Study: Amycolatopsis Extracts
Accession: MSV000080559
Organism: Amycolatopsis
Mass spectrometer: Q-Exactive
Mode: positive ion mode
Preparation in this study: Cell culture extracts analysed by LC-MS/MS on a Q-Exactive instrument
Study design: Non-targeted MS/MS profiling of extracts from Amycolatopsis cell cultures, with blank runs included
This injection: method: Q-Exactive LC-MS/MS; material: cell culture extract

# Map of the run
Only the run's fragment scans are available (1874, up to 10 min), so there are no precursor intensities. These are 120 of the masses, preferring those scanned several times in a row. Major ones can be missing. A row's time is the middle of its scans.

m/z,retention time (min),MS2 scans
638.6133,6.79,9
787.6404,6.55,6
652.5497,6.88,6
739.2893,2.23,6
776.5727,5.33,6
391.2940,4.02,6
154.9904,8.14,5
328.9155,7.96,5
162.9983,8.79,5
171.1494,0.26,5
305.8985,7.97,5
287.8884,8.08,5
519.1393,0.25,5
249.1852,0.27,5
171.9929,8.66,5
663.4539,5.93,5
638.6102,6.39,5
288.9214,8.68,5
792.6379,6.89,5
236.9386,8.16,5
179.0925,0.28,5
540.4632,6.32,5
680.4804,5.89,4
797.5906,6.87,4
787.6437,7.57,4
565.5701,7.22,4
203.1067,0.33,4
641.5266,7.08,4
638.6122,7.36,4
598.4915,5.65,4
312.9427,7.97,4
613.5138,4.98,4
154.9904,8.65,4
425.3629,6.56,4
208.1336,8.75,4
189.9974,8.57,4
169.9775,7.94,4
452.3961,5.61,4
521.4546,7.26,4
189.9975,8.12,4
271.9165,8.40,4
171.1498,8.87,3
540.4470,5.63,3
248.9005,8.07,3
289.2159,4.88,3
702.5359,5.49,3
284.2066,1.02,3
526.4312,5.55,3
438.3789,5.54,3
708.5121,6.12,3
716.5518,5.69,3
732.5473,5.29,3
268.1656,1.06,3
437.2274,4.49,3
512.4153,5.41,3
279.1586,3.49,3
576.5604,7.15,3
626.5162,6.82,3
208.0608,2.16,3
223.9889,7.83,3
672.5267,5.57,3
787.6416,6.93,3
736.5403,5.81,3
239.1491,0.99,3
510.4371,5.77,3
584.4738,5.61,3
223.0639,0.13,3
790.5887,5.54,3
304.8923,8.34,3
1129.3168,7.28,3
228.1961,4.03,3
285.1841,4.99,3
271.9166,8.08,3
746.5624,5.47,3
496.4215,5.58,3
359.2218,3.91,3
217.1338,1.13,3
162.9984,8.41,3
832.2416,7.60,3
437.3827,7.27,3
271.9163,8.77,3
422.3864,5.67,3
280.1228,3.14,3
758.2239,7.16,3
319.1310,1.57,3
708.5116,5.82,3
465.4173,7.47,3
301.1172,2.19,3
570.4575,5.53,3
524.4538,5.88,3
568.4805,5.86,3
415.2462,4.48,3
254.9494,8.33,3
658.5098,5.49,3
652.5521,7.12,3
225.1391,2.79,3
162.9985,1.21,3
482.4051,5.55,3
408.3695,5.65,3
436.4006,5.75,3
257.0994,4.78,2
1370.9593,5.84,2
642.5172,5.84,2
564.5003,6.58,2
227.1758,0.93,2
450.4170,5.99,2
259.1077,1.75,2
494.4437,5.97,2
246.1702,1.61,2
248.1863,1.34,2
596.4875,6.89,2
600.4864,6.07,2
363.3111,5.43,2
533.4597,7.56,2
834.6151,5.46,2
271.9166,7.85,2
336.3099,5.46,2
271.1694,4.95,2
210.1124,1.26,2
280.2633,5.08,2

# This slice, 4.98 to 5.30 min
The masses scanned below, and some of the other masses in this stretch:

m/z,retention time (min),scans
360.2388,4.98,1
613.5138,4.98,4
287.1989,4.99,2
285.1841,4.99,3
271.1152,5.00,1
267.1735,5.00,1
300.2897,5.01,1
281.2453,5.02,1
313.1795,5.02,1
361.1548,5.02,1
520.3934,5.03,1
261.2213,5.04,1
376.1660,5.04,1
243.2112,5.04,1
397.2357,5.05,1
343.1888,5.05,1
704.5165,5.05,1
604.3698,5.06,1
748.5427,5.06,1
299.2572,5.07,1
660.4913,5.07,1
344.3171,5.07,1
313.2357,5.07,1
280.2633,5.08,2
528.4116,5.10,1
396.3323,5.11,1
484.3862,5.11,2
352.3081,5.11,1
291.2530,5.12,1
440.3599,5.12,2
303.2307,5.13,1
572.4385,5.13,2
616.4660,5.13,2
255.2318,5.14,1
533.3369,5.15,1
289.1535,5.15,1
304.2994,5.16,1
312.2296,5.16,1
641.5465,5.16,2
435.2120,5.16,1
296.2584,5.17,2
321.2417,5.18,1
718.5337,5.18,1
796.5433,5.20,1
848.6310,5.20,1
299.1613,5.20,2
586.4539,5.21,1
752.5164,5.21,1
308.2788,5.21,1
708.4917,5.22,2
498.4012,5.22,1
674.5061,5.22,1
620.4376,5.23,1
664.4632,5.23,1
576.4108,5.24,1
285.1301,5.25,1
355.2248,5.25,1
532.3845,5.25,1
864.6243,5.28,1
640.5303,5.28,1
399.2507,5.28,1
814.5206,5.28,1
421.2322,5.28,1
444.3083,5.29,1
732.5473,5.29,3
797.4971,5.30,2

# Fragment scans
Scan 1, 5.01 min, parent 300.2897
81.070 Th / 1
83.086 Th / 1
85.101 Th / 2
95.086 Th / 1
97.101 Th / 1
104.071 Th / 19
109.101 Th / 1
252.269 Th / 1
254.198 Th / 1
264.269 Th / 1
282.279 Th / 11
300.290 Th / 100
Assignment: C18H38NO2+; most likely C18H37NO2 as [M+H]+. No structure assigned. Confidence 0.75.
Fragment ions: 300.290 precursor; 282.279 C18H36NO+ loss of H2O; 264.269 C18H34N+ loss of 2 H2O; 252.269 C17H34N+ loss of CH4O2; 104.071 C4H10NO2+ loss of C14H28; 95.086 C7H11+; 85.101 C6H13+; 83.086 C6H11+; 81.070 C6H9+

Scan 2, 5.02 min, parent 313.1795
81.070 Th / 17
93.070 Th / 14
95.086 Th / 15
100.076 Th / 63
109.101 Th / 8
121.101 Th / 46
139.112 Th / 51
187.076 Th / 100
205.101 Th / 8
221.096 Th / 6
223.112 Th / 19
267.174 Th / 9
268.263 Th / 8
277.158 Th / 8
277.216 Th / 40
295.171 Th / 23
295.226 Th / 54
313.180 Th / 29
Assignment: Composition C20H25O3+; not identified further. Confidence 0.95.
Fragment ions: 313.180 precursor; 295.171 C20H23O2+ loss of H2O; 277.158 C20H21O+ loss of 2 H2O; 267.174 C19H23O+ loss of CH2O2; 223.112 C16H15O+ loss of C4H10O2; 187.076 C12H11O2+ loss of C8H14O; 139.112 C9H15O+ loss of C11H10O2; 121.101 C9H13+ loss of C11H12O3; 109.101 C8H13+; 95.086 C7H11+; 93.070 C7H9+; 81.070 C6H9+

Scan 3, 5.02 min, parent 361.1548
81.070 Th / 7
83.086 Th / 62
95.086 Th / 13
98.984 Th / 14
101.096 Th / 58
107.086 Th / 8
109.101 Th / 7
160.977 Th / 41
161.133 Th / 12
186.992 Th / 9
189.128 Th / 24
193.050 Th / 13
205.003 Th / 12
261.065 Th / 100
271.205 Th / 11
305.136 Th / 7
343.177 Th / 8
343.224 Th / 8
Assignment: By mass alone: 161.133 C12H17+, 109.101 C8H13+, 107.086 C8H11+, 101.096 C6H13O+, 95.086 C7H11+, 83.086 C6H11+, 81.070 C6H9+. Candidate ion formulas, none certain: C13H31O7P2+ 0.10.

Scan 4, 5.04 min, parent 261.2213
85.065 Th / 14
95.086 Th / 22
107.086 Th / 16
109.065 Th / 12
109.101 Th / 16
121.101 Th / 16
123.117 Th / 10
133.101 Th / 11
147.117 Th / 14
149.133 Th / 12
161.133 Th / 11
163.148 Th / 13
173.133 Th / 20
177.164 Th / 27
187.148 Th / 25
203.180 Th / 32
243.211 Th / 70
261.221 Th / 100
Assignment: Composition C18H29O+; not identified further. Confidence 1.00.
Fragment ions: 261.221 precursor; 243.211 C18H27+ loss of H2O; 203.180 C15H23+ loss of C3H6O; 187.148 C14H19+ loss of C4H10O; 177.164 C13H21+ loss of C5H8O; 173.133 C13H17+ loss of C5H12O; 163.148 C12H19+ loss of C6H10O; 161.133 C12H17+ loss of C6H12O; 149.133 C11H17+ loss of C7H12O; 147.117 C11H15+ loss of C7H14O; 133.101 C10H13+ loss of C8H16O; 123.117 C9H15+ loss of C9H14O; 121.101 C9H13+ loss of C9H16O; 109.101 C8H13+ loss of C10H16O; 109.065 C7H9O+ loss of C11H20; 107.086 C8H11+ loss of C10H18O; 95.086 C7H11+ loss of C11H18O; 85.065 C5H9O+ loss of C13H20

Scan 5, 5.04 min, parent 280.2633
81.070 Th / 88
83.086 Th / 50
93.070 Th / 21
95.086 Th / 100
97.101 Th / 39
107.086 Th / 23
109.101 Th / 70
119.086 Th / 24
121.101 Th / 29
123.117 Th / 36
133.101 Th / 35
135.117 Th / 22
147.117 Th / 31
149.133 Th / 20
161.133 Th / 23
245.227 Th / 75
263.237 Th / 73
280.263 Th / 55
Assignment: Composition C18H34NO+; not identified further. Confidence 0.99. Likely class: Fatty Acyls. Possibly formed in the source.
Fragment ions: 280.263 precursor; 263.237 C18H31O+ loss of NH3; 245.227 C18H29+ loss of H2O + NH3; 149.133 C11H17+ loss of C7H17NO; 147.117 C11H15+; 135.117 C10H15+ loss of C8H19NO; 133.101 C10H13+; 123.117 C9H15+ loss of C9H19NO; 121.101 C9H13+ loss of C9H21NO; 119.086 C9H11+; 109.101 C8H13+ loss of C10H21NO; 107.086 C8H11+ loss of C10H23NO; 97.101 C7H13+ loss of C11H21NO; 95.086 C7H11+ loss of C11H23NO; 93.070 C7H9+ loss of C11H25NO; 83.086 C6H11+ loss of C12H23NO; 81.070 C6H9+ loss of C12H25NO

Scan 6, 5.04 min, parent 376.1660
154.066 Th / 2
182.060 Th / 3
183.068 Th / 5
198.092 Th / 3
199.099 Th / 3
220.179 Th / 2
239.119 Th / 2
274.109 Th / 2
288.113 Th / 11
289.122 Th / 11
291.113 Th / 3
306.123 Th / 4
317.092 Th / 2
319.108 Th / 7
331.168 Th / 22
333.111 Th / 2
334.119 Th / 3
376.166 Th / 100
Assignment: C22H22N3O3+; most likely C22H21N3O3 as [M+H]+. No structure assigned. Confidence 0.79.
Fragment ions: 376.166 precursor; 334.119 C19H16N3O3+ loss of C3H6; 331.168 C21H21N3O+•; 319.108 C19H15N2O3+ loss of C3H7N; 317.092 C19H13N2O3+ loss of C3H9N; 306.123 C18H16N3O2+ loss of C4H6O; 291.113 C18H15N2O2+ loss of C4H7NO; 289.122 C20H17O2+ loss of C2H5N3O; 288.113 C18H14N3O+ loss of C4H8O2; 239.119 C15H15N2O+ loss of C7H7NO2; 199.099 C13H13NO+•; 198.092 C13H12NO+ loss of C9H10N2O2; 183.068 C12H9NO+•; 182.060 C12H8NO+ loss of C10H14N2O2; 154.066 C11H8N+

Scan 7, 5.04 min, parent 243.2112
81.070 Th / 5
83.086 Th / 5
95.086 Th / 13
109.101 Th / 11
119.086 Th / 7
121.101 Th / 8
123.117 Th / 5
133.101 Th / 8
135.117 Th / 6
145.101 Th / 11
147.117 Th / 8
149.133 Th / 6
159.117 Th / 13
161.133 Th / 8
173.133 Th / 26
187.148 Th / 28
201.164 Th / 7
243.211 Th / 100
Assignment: Composition C18H27+; not identified further. Confidence 1.00.
Structure candidates, most likely first: CC(=CCO)C1=CC2=C(CCCC1)CCCC2(C)C as [M+H-H2O]+ (0.06); CC1=CCC2(O)C(C)(C)C3CC1C2(C)CC3=C(C)C as [M+H-H2O]+ (0.04); C=C1C=C2CCC3CCCC2(C3C)C2C1C2(C)C as [M+H]+ (0.03); something else (0.87)
Fragment ions: 243.211 precursor; 201.164 C15H21+ loss of C3H6; 187.148 C14H19+ loss of C4H8; 173.133 C13H17+ loss of C5H10; 161.133 C12H17+ loss of C6H10; 159.117 C12H15+ loss of C6H12; 149.133 C11H17+ loss of C7H10; 147.117 C11H15+ loss of C7H12; 145.101 C11H13+ loss of C7H14; 135.117 C10H15+ loss of C8H12; 133.101 C10H13+ loss of C8H14; 123.117 C9H15+ loss of C9H12; 121.101 C9H13+ loss of C9H14; 119.086 C9H11+ loss of C9H16; 109.101 C8H13+ loss of C10H14; 95.086 C7H11+ loss of C11H16; 83.086 C6H11+ loss of C12H16; 81.070 C6H9+ loss of C12H18

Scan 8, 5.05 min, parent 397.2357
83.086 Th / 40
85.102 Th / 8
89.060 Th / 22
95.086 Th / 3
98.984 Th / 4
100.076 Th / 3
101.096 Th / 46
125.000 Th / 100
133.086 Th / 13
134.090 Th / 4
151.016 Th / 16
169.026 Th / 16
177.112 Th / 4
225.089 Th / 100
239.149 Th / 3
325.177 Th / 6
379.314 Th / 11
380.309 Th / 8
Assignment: Best ion formula, uncertain: C18H38O7P+. Confidence 0.87. Likely class: Organic phosphoric acids and derivatives.
Fragment ions: 325.177 C14H30O6P+ loss of C4H8O; 225.089 C8H18O5P+ loss of C10H20O2; 177.112 C8H17O4+; 169.026 C4H10O5P+; 151.016 C4H8O4P+; 133.086 C6H13O3+; 125.000 C2H6O4P+; 101.096 C6H13O+; 98.984 H4O4P+; 89.060 C4H9O2+; 85.102 C6H13+; 83.086 C6H11+

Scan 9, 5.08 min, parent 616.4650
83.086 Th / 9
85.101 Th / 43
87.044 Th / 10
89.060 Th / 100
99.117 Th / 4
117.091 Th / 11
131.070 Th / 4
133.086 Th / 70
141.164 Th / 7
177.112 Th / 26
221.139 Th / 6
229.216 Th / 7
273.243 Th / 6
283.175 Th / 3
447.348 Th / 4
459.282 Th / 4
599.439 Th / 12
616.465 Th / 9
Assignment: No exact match. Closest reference: Polidocanol, CCCCCCCCCCCCOCCOCCOCCOCCOCCOCCOCCOCCOCCO ([M+NH4]+ 600.4681), shifted by +15.9949 (+O). (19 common, 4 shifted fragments) Formula C30H62O11, [M+NH4]+. Probably an extra oxygen (hydroxylated or oxidized form); the site is not known. The scaffold is a hypothesis.
Fragment ions: 616.465 precursor; 599.439 C30H63O11+ loss of NH3; 283.175 C12H27O7+; 273.243 C16H33O3+; 229.216 C14H29O2+; 221.139 C10H21O5+; 177.112 C8H17O4+; 133.086 C6H13O3+; 131.070 C6H11O3+; 117.091 C6H13O2+; 99.117 C7H15+; 89.060 C4H9O2+; 87.044 C4H7O2+; 85.101 C6H13+; 83.086 C6H11+

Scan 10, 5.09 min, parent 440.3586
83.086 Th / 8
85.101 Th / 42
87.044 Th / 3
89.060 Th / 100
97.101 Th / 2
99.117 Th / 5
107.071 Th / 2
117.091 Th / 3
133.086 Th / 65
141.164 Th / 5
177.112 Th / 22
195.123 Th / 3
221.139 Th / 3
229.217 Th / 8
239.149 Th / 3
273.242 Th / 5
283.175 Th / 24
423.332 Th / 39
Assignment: C22H50NO7+; most likely C22H46O7 as [M+NH4]+. No structure assigned. Confidence 1.00. Likely class: Organooxygen compounds.
Structure candidates for C22H46O7 [M+NH4]+, most likely first: CCCCCCCCCCOCCOCCOCCOCCOCCOCCO (0.45); CC(C)CCCCCCCOCCOCCOCCOCCOCCOCCO (0.06); something else (0.49)
Fragment ions: 423.332 C22H47O7+ loss of NH3; 283.175 C12H27O7+ loss of C10H23N; 229.217 C14H29O2+; 177.112 C8H17O4+; 141.164 C10H21+; 133.086 C6H13O3+; 99.117 C7H15+; 89.060 C4H9O2+; 85.101 C6H13+; 83.086 C6H11+

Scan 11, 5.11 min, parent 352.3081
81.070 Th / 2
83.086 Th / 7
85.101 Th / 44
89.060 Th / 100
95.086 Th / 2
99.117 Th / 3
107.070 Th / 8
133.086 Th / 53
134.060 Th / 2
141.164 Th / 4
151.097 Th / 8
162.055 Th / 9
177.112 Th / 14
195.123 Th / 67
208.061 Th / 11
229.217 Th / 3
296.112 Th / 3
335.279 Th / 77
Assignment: C18H42NO5+; most likely C18H38O5 as [M+NH4]+. No structure assigned. Confidence 0.98. Likely class: Organooxygen compounds.
Structure candidates for C18H38O5 [M+NH4]+, most likely first: 2-[2-[2-(2-decoxyethoxy)ethoxy]ethoxy]ethanol, CCCCCCCCCCOCCOCCOCCOCCO (0.37); 2-[2-[2-[2-(8-methylnonoxy)ethoxy]ethoxy]ethoxy]ethanol, CC(C)CCCCCCCOCCOCCOCCOCCO (0.05); something else (0.58)
Fragment ions: 335.279 C18H39O5+ loss of NH3; 195.123 C8H19O5+ loss of C10H23N; 151.097 C6H15O4+; 107.070 C4H11O3+; 85.101 C6H13+; 83.086 C6H11+

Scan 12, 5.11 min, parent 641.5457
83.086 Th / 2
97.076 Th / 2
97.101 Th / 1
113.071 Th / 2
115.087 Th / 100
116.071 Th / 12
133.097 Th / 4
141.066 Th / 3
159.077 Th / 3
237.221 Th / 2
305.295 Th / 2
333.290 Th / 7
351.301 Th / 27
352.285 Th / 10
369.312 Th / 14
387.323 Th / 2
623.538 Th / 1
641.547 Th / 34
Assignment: C37H73N2O6+; most likely C37H72N2O6 as [M+H]+. No structure assigned. Confidence 0.96. Likely class: Carboxylic acids and derivatives.
Structure candidates for C37H72N2O6 [M+H]+, most likely first: CCCCCCCCCCCCCC(O)CC(=O)OC(CCCCCCCCCCCCC)CC(=O)NC(CCCN)C(=O)O (in silico) (0.12); CC(C)CCCCCCCCCCC(O)CC(=O)OC(CCCCCCCCCCC(C)C)CC(=O)NC(CCCN)C(=O)O (in silico) (0.05); something else (0.83)
Fragment ions: 641.547 precursor; 369.312 C21H41N2O3+; 352.285 C21H38NO3+; 351.301 C21H39N2O2+; 333.290 C21H37N2O+; 116.071 C5H10NO2+; 115.087 C5H11N2O+

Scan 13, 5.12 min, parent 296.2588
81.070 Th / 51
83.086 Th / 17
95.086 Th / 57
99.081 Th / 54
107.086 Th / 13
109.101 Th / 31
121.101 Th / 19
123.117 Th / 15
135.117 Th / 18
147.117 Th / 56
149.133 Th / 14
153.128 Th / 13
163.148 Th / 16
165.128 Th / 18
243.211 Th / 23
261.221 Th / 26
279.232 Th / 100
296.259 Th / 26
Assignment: Composition C18H34NO2+; not identified further. Confidence 1.00.
Fragment ions: 296.259 precursor; 279.232 C18H31O2+ loss of NH3; 261.221 C18H29O+ loss of H2O + NH3; 243.211 C18H27+ loss of 2 H2O + NH3; 165.128 C11H17O+ loss of C7H17NO; 163.148 C12H19+ loss of C6H15NO2; 153.128 C10H17O+ loss of C8H17NO; 149.133 C11H17+ loss of C7H17NO2; 147.117 C11H15+; 135.117 C10H15+ loss of C8H19NO2; 123.117 C9H15+ loss of C9H19NO2; 121.101 C9H13+ loss of C9H21NO2; 109.101 C8H13+ loss of C10H21NO2; 107.086 C8H11+ loss of C10H23NO2; 99.081 C6H11O+ loss of C12H23NO; 95.086 C7H11+; 83.086 C6H11+; 81.070 C6H9+

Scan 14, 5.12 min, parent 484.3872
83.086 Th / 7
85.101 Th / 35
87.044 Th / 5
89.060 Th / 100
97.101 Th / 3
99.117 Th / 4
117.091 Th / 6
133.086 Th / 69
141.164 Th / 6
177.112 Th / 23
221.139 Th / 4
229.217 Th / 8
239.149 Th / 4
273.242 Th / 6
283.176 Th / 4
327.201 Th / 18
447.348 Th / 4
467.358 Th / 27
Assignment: C24H54NO8+; most likely C24H50O8 as [M+NH4]+. No structure assigned. Confidence 0.99. Likely class: Organooxygen compounds.
Structure candidates for C24H50O8 [M+NH4]+, most likely first: CCCCCCCCCCOCCOCCOCCOCCOCCOCCOCCO (0.50); something else (0.50)
Fragment ions: 467.358 C24H51O8+ loss of NH3; 327.201 C14H31O8+ loss of C10H23N; 283.176 C12H27O7+; 229.217 C14H29O2+; 221.139 C10H21O5+; 177.112 C8H17O4+; 141.164 C10H21+; 133.086 C6H13O3+; 117.091 C6H13O2+; 99.117 C7H15+; 89.060 C4H9O2+; 87.044 C4H7O2+; 85.101 C6H13+; 83.086 C6H11+

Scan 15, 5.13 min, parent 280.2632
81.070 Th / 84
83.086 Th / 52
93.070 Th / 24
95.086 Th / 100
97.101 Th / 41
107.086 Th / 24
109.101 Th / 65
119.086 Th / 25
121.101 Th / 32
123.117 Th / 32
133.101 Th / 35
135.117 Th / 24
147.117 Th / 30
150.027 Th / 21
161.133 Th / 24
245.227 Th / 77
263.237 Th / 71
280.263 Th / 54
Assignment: Composition C18H34NO+; not identified further. Confidence 0.99. Likely class: Fatty Acyls. Possibly formed in the source.
Fragment ions: 280.263 precursor; 263.237 C18H31O+ loss of NH3; 245.227 C18H29+ loss of H2O + NH3; 147.117 C11H15+; 135.117 C10H15+ loss of C8H19NO; 133.101 C10H13+; 123.117 C9H15+ loss of C9H19NO; 121.101 C9H13+ loss of C9H21NO; 119.086 C9H11+; 109.101 C8H13+ loss of C10H21NO; 107.086 C8H11+ loss of C10H23NO; 97.101 C7H13+ loss of C11H21NO; 95.086 C7H11+ loss of C11H23NO; 93.070 C7H9+ loss of C11H25NO; 83.086 C6H11+ loss of C12H23NO; 81.070 C6H9+ loss of C12H25NO

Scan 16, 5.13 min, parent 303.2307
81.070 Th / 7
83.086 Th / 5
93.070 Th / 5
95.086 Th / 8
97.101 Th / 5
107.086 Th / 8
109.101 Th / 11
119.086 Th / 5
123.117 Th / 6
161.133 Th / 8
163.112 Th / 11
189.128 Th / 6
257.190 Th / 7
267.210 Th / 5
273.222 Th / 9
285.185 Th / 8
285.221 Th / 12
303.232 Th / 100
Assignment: Best ion formula, uncertain: C20H31O2+. Confidence 0.77.
Fragment ions: 303.232 precursor; 285.221 C20H29O+ loss of H2O; 273.222 C19H29O+ loss of CH2O; 267.210 C20H27+ loss of 2 H2O; 257.190 C18H25O+ loss of C2H6O; 189.128 C13H17O+ loss of C7H14O; 163.112 C11H15O+ loss of C9H16O; 161.133 C12H17+ loss of C8H14O2; 123.117 C9H15+ loss of C11H16O2; 119.086 C9H11+ loss of C11H20O2; 109.101 C8H13+ loss of C12H18O2; 107.086 C8H11+ loss of C12H20O2; 97.101 C7H13+; 95.086 C7H11+; 93.070 C7H9+; 83.086 C6H11+; 81.070 C6H9+

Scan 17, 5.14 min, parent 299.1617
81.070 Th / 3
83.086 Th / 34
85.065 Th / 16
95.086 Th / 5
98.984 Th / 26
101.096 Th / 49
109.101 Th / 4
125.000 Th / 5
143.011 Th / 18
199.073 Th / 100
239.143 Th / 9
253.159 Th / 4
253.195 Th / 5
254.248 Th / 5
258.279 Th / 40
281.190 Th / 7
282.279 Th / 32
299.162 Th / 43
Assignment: Likely Bis(2-butoxyethyl) hydrogen phosphate, CCCCOCCOP(=O)(O)OCCOCCCC or a close isomer (C12H27O6P, [M+H]+). Confidence 0.78. Likely class: Organic phosphoric acids and derivatives.
Structure candidates for C12H27O6P [M+H]+, most likely first: Bis(2-butoxyethyl) hydrogen phosphate, CCCCOCCOP(=O)(O)OCCOCCCC (0.41); something else (0.59)
Fragment ions: 299.162 precursor; 199.073 C6H16O5P+ loss of C6H12O; 143.011 C2H8O5P+ loss of C10H20O; 125.000 C2H6O4P+ loss of C10H22O2; 109.101 C8H13+; 101.096 C6H13O+ loss of C6H15O5P; 98.984 H4O4P+; 95.086 C7H11+; 85.065 C5H9O+; 83.086 C6H11+

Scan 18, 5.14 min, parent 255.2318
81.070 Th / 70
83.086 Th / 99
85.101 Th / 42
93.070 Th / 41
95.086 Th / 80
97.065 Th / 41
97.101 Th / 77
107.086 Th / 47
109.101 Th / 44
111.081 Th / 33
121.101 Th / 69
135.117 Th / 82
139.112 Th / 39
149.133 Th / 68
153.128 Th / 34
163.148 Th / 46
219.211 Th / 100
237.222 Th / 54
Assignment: Composition C16H31O2+; not identified further. Confidence 1.00. Likely class: Fatty Acyls.
Fragment ions: 237.222 C16H29O+ loss of H2O; 219.211 C16H27+ loss of 2 H2O; 153.128 C10H17O+ loss of C6H14O; 139.112 C9H15O+ loss of C7H16O; 135.117 C10H15+; 121.101 C9H13+; 111.081 C7H11O+ loss of C9H20O; 109.101 C8H13+ loss of C8H18O2; 107.086 C8H11+; 97.101 C7H13+ loss of C9H18O2; 97.065 C6H9O+ loss of C10H22O; 95.086 C7H11+ loss of C9H20O2; 93.070 C7H9+; 85.101 C6H13+ loss of C10H18O2; 83.086 C6H11+ loss of C10H20O2; 81.070 C6H9+ loss of C10H22O2

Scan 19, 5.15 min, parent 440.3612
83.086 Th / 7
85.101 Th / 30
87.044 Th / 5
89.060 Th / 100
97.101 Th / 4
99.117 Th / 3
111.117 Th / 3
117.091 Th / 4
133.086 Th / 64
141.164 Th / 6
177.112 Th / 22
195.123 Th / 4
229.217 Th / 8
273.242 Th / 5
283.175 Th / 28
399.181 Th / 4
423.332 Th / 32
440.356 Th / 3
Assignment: C22H50NO7+; most likely C22H46O7 as [M+NH4]+. No structure assigned. Confidence 0.99. Likely class: Organooxygen compounds.
Structure candidates for C22H46O7 [M+NH4]+, most likely first: CCCCCCCCCCOCCOCCOCCOCCOCCOCCO (0.45); CC(C)CCCCCCCOCCOCCOCCOCCOCCOCCO (0.06); something else (0.49)
Fragment ions: 440.356 precursor; 423.332 C22H47O7+ loss of NH3; 283.175 C12H27O7+ loss of C10H23N; 229.217 C14H29O2+; 177.112 C8H17O4+; 141.164 C10H21+; 133.086 C6H13O3+; 97.101 C7H13+; 89.060 C4H9O2+; 87.044 C4H7O2+; 85.101 C6H13+; 83.086 C6H11+

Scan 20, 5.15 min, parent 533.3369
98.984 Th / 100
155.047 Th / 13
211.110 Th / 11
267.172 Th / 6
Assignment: Composition C24H55O8P2+; not identified further. Confidence 0.99. Likely class: Organic phosphoric acids and derivatives.
Fragment ions: 267.172 C12H28O4P+; 211.110 C8H20O4P+; 155.047 C4H12O4P+; 98.984 H4O4P+

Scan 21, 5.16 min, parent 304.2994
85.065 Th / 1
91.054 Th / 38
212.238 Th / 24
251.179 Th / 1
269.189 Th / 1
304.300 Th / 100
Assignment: Composition C21H38N+; not identified further. Confidence 1.00. Likely class: Benzene and substituted derivatives.
Fragment ions: 304.300 precursor; 212.238 C14H30N+ loss of C7H8; 91.054 C7H7+

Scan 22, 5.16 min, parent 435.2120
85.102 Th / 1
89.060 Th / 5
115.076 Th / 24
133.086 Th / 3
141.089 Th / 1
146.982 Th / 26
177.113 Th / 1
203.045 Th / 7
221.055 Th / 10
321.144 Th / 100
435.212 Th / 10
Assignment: C18H37NaO8P+; most likely C18H37O8P as [M+Na]+. No structure assigned. Confidence 0.98. Likely class: Organic phosphoric acids and derivatives.
Structure candidates for C18H37O8P [M+Na]+, most likely first: bis(2-butoxyethyl) 2-(4-oxobutoxy)ethyl phosphate, CCCCOCCOP(=O)(OCCOCCCC)OCCOCCCC=O (0.11); CCCCOCCOP(=O)(OCCOCCCC)OCCOC(=O)CCC (in silico) (0.08); CCCCOCCOP(=O)(OCCOCCCC)OCCOC(=O)C(C)C (in silico) (0.03); something else (0.78)
Fragment ions: 435.212 precursor; 321.144 C12H27NaO6P+ loss of C6H10O2; 221.055 C6H15NaO5P+; 203.045 C6H13NaO4P+; 146.982 C2H5NaO4P+; 115.076 C6H11O2+; 89.060 C4H9O2+

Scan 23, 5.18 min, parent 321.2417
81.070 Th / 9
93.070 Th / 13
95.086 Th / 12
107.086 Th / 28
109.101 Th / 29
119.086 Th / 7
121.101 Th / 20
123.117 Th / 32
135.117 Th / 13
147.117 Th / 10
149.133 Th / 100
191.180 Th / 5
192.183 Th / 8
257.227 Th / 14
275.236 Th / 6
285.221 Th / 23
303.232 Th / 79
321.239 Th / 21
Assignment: Composition C20H33O3+; not identified further. Confidence 1.00. Likely class: Prenol lipids.
Fragment ions: 321.239 precursor; 303.232 C20H31O2+ loss of H2O; 285.221 C20H29O+ loss of 2 H2O; 275.236 C19H31O+ loss of CH2O2; 257.227 C19H29+ loss of CH2O2 + H2O; 191.180 C14H23+ loss of C6H10O3; 149.133 C11H17+ loss of C9H16O3; 147.117 C11H15+ loss of C9H18O3; 135.117 C10H15+ loss of C10H18O3; 123.117 C9H15+ loss of C11H18O3; 121.101 C9H13+; 119.086 C9H11+; 109.101 C8H13+; 107.086 C8H11+; 95.086 C7H11+; 93.070 C7H9+; 81.070 C6H9+

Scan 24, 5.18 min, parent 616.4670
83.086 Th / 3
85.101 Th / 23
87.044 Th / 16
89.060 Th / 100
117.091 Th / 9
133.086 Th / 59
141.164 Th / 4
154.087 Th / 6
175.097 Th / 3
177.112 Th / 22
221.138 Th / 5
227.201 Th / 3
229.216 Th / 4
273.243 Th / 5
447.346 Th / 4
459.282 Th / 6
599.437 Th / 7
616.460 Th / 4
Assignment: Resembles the [M+NH4]+ spectrum of Polidocanol (CCCCCCCCCCCCOCCOCCOCCOCCOCCOCCOCCOCCOCCO, m/z 600.4681); the precursor differs by +O. (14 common, 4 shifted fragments) Likely C30H62O11, observed as [M+NH4]+. Suggests an extra oxygen (hydroxylated or oxidized form). The scaffold is a hypothesis.
Fragment ions: 616.460 precursor; 599.437 C30H63O11+ loss of NH3; 273.243 C16H33O3+; 229.216 C14H29O2+; 221.138 C10H21O5+; 177.112 C8H17O4+; 175.097 C8H15O4+; 133.086 C6H13O3+; 117.091 C6H13O2+; 89.060 C4H9O2+; 87.044 C4H7O2+; 85.101 C6H13+; 83.086 C6H11+

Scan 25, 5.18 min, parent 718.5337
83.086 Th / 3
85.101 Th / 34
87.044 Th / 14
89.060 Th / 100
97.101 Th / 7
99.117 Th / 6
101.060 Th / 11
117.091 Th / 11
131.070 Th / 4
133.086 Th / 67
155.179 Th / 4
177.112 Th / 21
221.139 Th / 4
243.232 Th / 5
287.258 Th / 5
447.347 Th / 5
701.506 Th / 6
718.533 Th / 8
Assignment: C35H76NO13+; most likely C35H72O13 as [M+NH4]+. No structure assigned. Confidence 0.96. Likely class: Organooxygen compounds.
Structure candidates for C35H72O13 [M+NH4]+, most likely first: CCCCCCCCCCCOCCOCCOCCOCCOCCOCCOCCOCCOCCOCCOCCOCCO (0.48); something else (0.52)
Fragment ions: 718.533 precursor; 701.506 C35H73O13+ loss of NH3; 287.258 C17H35O3+; 243.232 C15H31O2+; 221.139 C10H21O5+; 177.112 C8H17O4+; 133.086 C6H13O3+; 131.070 C6H11O3+; 117.091 C6H13O2+; 101.060 C5H9O2+; 99.117 C7H15+; 97.101 C7H13+; 89.060 C4H9O2+; 87.044 C4H7O2+; 85.101 C6H13+

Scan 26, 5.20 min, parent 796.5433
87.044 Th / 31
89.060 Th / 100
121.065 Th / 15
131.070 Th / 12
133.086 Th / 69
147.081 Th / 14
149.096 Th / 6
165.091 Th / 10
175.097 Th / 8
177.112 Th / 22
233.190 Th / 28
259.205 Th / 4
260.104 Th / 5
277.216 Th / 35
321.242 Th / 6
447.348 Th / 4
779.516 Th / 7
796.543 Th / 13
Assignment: C40H78NO14+; most likely C40H74O14 as [M+NH4]+. No structure assigned. Confidence 0.97. Likely class: Benzene and substituted derivatives.
Structure candidates for C40H74O14 [M+NH4]+, most likely first: Triton X-100.13, CC(C)(C)CC(C)(C)c1ccc(OCCOCCOCCOCCOCCOCCOCCOCCOCCOCCOCCOCCOCCO)cc1 (0.48); CCCCCCCCc1ccc(OCCOCCOCCOCCOCCOCCOCCOCCOCCOCCOCCOCCOCCO)cc1 (0.15); something else (0.37)
Fragment ions: 796.543 precursor; 779.516 C40H75O14+ loss of NH3; 321.242 C20H33O3+; 277.216 C18H29O2+; 233.190 C16H25O+; 177.112 C8H17O4+; 175.097 C8H15O4+; 165.091 C10H13O2+; 149.096 C10H13O+; 147.081 C10H11O+; 133.086 C6H13O3+; 131.070 C6H11O3+; 121.065 C8H9O+; 89.060 C4H9O2+; 87.044 C4H7O2+

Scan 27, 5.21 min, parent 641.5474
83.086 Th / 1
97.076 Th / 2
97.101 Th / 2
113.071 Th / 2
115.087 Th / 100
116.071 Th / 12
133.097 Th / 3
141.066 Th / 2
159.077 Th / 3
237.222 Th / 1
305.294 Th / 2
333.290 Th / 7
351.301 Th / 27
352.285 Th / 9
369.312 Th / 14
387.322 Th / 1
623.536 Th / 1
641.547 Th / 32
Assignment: C37H73N2O6+; most likely C37H72N2O6 as [M+H]+. No structure assigned. Confidence 0.96. Likely class: Carboxylic acids and derivatives.
Structure candidates for C37H72N2O6 [M+H]+, most likely first: CCCCCCCCCCCCCC(O)CC(=O)OC(CCCCCCCCCCCCC)CC(=O)NC(CCCN)C(=O)O (in silico) (0.12); CC(C)CCCCCCCCCCC(O)CC(=O)OC(CCCCCCCCCCC(C)C)CC(=O)NC(CCCN)C(=O)O (in silico) (0.05); something else (0.83)
Fragment ions: 641.547 precursor; 369.312 C21H41N2O3+; 352.285 C21H38NO3+; 351.301 C21H39N2O2+; 333.290 C21H37N2O+; 116.071 C5H10NO2+; 115.087 C5H11N2O+

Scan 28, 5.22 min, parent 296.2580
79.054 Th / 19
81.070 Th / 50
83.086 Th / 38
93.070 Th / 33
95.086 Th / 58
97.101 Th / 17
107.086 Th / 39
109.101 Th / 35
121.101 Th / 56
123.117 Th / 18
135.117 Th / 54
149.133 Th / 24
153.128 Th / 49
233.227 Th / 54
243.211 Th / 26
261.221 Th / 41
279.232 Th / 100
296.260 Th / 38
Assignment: Composition C18H34NO2+; not identified further. Confidence 1.00.
Fragment ions: 296.260 precursor; 279.232 C18H31O2+ loss of NH3; 261.221 C18H29O+ loss of H2O + NH3; 243.211 C18H27+ loss of 2 H2O + NH3; 233.227 C17H29+ loss of CH5NO2; 153.128 C10H17O+ loss of C8H17NO; 149.133 C11H17+ loss of C7H17NO2; 135.117 C10H15+ loss of C8H19NO2; 123.117 C9H15+ loss of C9H19NO2; 121.101 C9H13+ loss of C9H21NO2; 109.101 C8H13+ loss of C10H21NO2; 107.086 C8H11+ loss of C10H23NO2; 97.101 C7H13+ loss of C11H21NO2; 95.086 C7H11+; 93.070 C7H9+; 83.086 C6H11+; 81.070 C6H9+; 79.054 C6H7+

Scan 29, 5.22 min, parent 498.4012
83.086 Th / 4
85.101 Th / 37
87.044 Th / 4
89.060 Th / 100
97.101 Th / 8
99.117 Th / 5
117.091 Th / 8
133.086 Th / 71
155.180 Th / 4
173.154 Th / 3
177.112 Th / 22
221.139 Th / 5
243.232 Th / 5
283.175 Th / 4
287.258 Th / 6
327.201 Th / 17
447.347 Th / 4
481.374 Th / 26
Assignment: [M+NH4]+ of C25H52O8; a weak lead is CCCCCCCCCCCOCCOCCOCCOCCOCCOCCOCCO or something close to it. Confidence 0.56. Likely class: Organooxygen compounds.
Fragment ions: 481.374 C25H53O8+ loss of NH3; 327.201 C14H31O8+ loss of C11H25N; 283.175 C12H27O7+; 243.232 C15H31O2+; 221.139 C10H21O5+; 177.112 C8H17O4+; 133.086 C6H13O3+; 117.091 C6H13O2+; 99.117 C7H15+; 97.101 C7H13+; 89.060 C4H9O2+; 87.044 C4H7O2+; 85.101 C6H13+; 83.086 C6H11+

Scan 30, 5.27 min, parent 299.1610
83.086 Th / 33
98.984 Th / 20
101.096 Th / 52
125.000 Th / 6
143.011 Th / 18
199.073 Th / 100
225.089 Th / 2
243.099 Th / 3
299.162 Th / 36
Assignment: [M+H]+ of C12H27O6P. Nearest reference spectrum Bis(2-butoxyethyl) hydrogen phosphate, CCCCOCCOP(=O)(O)OCCOCCCC; the fit is partial, so an isomer is as likely.
Fragment ions: 299.162 precursor; 243.099 C8H20O6P+ loss of C4H8; 199.073 C6H16O5P+ loss of C6H12O; 143.011 C2H8O5P+ loss of C10H20O; 101.096 C6H13O+ loss of C6H15O5P; 98.984 H4O4P+; 83.086 C6H11+

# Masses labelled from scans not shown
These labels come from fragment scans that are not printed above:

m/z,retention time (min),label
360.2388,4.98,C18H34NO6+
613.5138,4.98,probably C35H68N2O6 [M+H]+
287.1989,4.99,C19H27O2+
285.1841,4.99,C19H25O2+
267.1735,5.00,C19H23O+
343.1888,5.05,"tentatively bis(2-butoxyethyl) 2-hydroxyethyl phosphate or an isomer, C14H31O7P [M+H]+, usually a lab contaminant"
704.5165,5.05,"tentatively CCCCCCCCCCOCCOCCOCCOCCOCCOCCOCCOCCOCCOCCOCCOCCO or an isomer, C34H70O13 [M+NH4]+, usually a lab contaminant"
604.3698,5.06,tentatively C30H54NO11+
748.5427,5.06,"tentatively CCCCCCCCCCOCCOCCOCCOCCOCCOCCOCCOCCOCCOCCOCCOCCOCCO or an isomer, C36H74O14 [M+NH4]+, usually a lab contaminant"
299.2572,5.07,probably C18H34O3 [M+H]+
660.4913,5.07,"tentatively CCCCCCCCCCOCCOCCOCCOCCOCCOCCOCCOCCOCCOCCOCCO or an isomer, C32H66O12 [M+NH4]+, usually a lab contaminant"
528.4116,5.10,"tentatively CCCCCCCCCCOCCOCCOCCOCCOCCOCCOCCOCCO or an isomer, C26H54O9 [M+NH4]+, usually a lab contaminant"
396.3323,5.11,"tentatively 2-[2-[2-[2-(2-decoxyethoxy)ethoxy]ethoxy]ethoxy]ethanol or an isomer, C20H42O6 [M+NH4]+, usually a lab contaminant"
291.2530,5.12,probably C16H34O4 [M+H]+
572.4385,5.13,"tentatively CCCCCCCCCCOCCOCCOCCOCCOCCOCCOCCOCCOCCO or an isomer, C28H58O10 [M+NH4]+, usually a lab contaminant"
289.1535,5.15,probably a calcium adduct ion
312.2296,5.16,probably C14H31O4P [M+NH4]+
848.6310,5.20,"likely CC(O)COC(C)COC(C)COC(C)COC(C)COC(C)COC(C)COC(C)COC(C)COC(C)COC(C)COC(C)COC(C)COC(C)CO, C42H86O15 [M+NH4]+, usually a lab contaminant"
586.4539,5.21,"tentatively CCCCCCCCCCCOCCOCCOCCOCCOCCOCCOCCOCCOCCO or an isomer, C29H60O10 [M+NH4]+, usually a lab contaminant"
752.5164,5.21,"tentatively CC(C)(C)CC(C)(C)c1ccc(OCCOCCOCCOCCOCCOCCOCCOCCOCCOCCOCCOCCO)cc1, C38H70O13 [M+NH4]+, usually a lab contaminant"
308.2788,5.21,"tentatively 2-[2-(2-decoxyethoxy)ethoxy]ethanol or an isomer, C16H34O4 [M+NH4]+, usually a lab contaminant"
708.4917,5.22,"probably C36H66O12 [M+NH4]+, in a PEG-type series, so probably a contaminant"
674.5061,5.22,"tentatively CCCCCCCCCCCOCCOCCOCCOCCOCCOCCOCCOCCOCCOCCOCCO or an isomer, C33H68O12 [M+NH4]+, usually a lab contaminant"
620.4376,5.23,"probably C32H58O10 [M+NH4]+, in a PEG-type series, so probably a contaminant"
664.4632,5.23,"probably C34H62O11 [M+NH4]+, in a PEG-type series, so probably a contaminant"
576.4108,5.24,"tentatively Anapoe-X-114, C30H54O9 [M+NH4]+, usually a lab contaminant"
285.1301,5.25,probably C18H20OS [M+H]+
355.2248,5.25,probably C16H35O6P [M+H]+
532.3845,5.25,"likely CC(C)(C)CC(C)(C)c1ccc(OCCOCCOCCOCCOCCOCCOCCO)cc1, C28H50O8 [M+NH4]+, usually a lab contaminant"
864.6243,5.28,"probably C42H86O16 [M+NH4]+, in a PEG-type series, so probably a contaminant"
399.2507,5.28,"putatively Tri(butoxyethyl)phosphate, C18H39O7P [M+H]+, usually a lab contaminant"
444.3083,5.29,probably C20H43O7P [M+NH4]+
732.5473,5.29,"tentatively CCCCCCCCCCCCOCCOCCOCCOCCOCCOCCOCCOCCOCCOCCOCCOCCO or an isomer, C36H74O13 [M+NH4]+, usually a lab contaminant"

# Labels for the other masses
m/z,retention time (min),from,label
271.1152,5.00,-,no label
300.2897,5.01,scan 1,probably C18H37NO2 [M+H]+
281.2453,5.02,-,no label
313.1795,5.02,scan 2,C20H25O3+
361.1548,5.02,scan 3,no label
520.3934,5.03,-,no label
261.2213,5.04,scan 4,C18H29O+
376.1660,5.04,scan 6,probably C22H21N3O3 [M+H]+
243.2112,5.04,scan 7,C18H27+
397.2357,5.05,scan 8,tentatively C18H38O7P+
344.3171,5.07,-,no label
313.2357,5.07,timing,probably [M+Na]+ of the molecule that gives 291.2530 (C16H34O4)
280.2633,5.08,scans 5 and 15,C18H34NO+
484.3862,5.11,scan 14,"probably C24H50O8 [M+NH4]+, in a PEG-type series, so probably a contaminant"
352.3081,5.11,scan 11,probably C18H38O5 [M+NH4]+
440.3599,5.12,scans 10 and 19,"probably C22H46O7 [M+NH4]+, in a PEG-type series, so probably a contaminant"
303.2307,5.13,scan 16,tentatively C20H31O2+
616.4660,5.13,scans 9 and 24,"probably C30H62O11 [M+NH4]+, in a PEG-type series, so probably a contaminant"
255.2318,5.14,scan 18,C16H31O2+
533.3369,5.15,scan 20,C24H55O8P2+
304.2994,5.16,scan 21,C21H38N+
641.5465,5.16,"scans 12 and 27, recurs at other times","probably C37H72N2O6 [M+H]+ (perhaps background, or a peak's tail)"
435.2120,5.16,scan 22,probably C18H37O8P [M+Na]+
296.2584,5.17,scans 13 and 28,C18H34NO2+
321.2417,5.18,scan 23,C20H33O3+
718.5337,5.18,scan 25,probably C35H72O13 [M+NH4]+
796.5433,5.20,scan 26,"probably C40H74O14 [M+NH4]+, in a PEG-type series, so probably a contaminant"
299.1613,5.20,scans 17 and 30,"likely Bis(2-butoxyethyl) hydrogen phosphate or an isomer, C12H27O6P [M+H]+, usually a lab contaminant"
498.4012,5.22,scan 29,"tentatively CCCCCCCCCCCOCCOCCOCCOCCOCCOCCOCCO or an isomer, C25H52O8 [M+NH4]+, usually a lab contaminant"
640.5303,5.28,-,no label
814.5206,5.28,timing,"probably [2M+NH4]+ of the molecule that gives 399.2507 (putatively Tri(butoxyethyl)phosphate), usually a lab contaminant"
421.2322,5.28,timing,"probably [M+Na]+ of the molecule that gives 399.2507 (putatively Tri(butoxyethyl)phosphate), usually a lab contaminant"
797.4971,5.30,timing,"probably [2M+H]+ of the molecule that gives 399.2507 (putatively Tri(butoxyethyl)phosphate), usually a lab contaminant"

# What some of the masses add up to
- At 5.12 min, 2 masses probably come from one molecule, C16H34O4: 291.2530 [M+H]+ and 313.2357 [M+Na]+.
- At 5.28 min, 4 masses probably come from one molecule, putatively Tri(butoxyethyl)phosphate (C18H39O7P), usually a lab contaminant: 399.2507 [M+H]+, 421.2322 [M+Na]+, 797.4971 [2M+H]+ and 814.5206 [2M+NH4]+.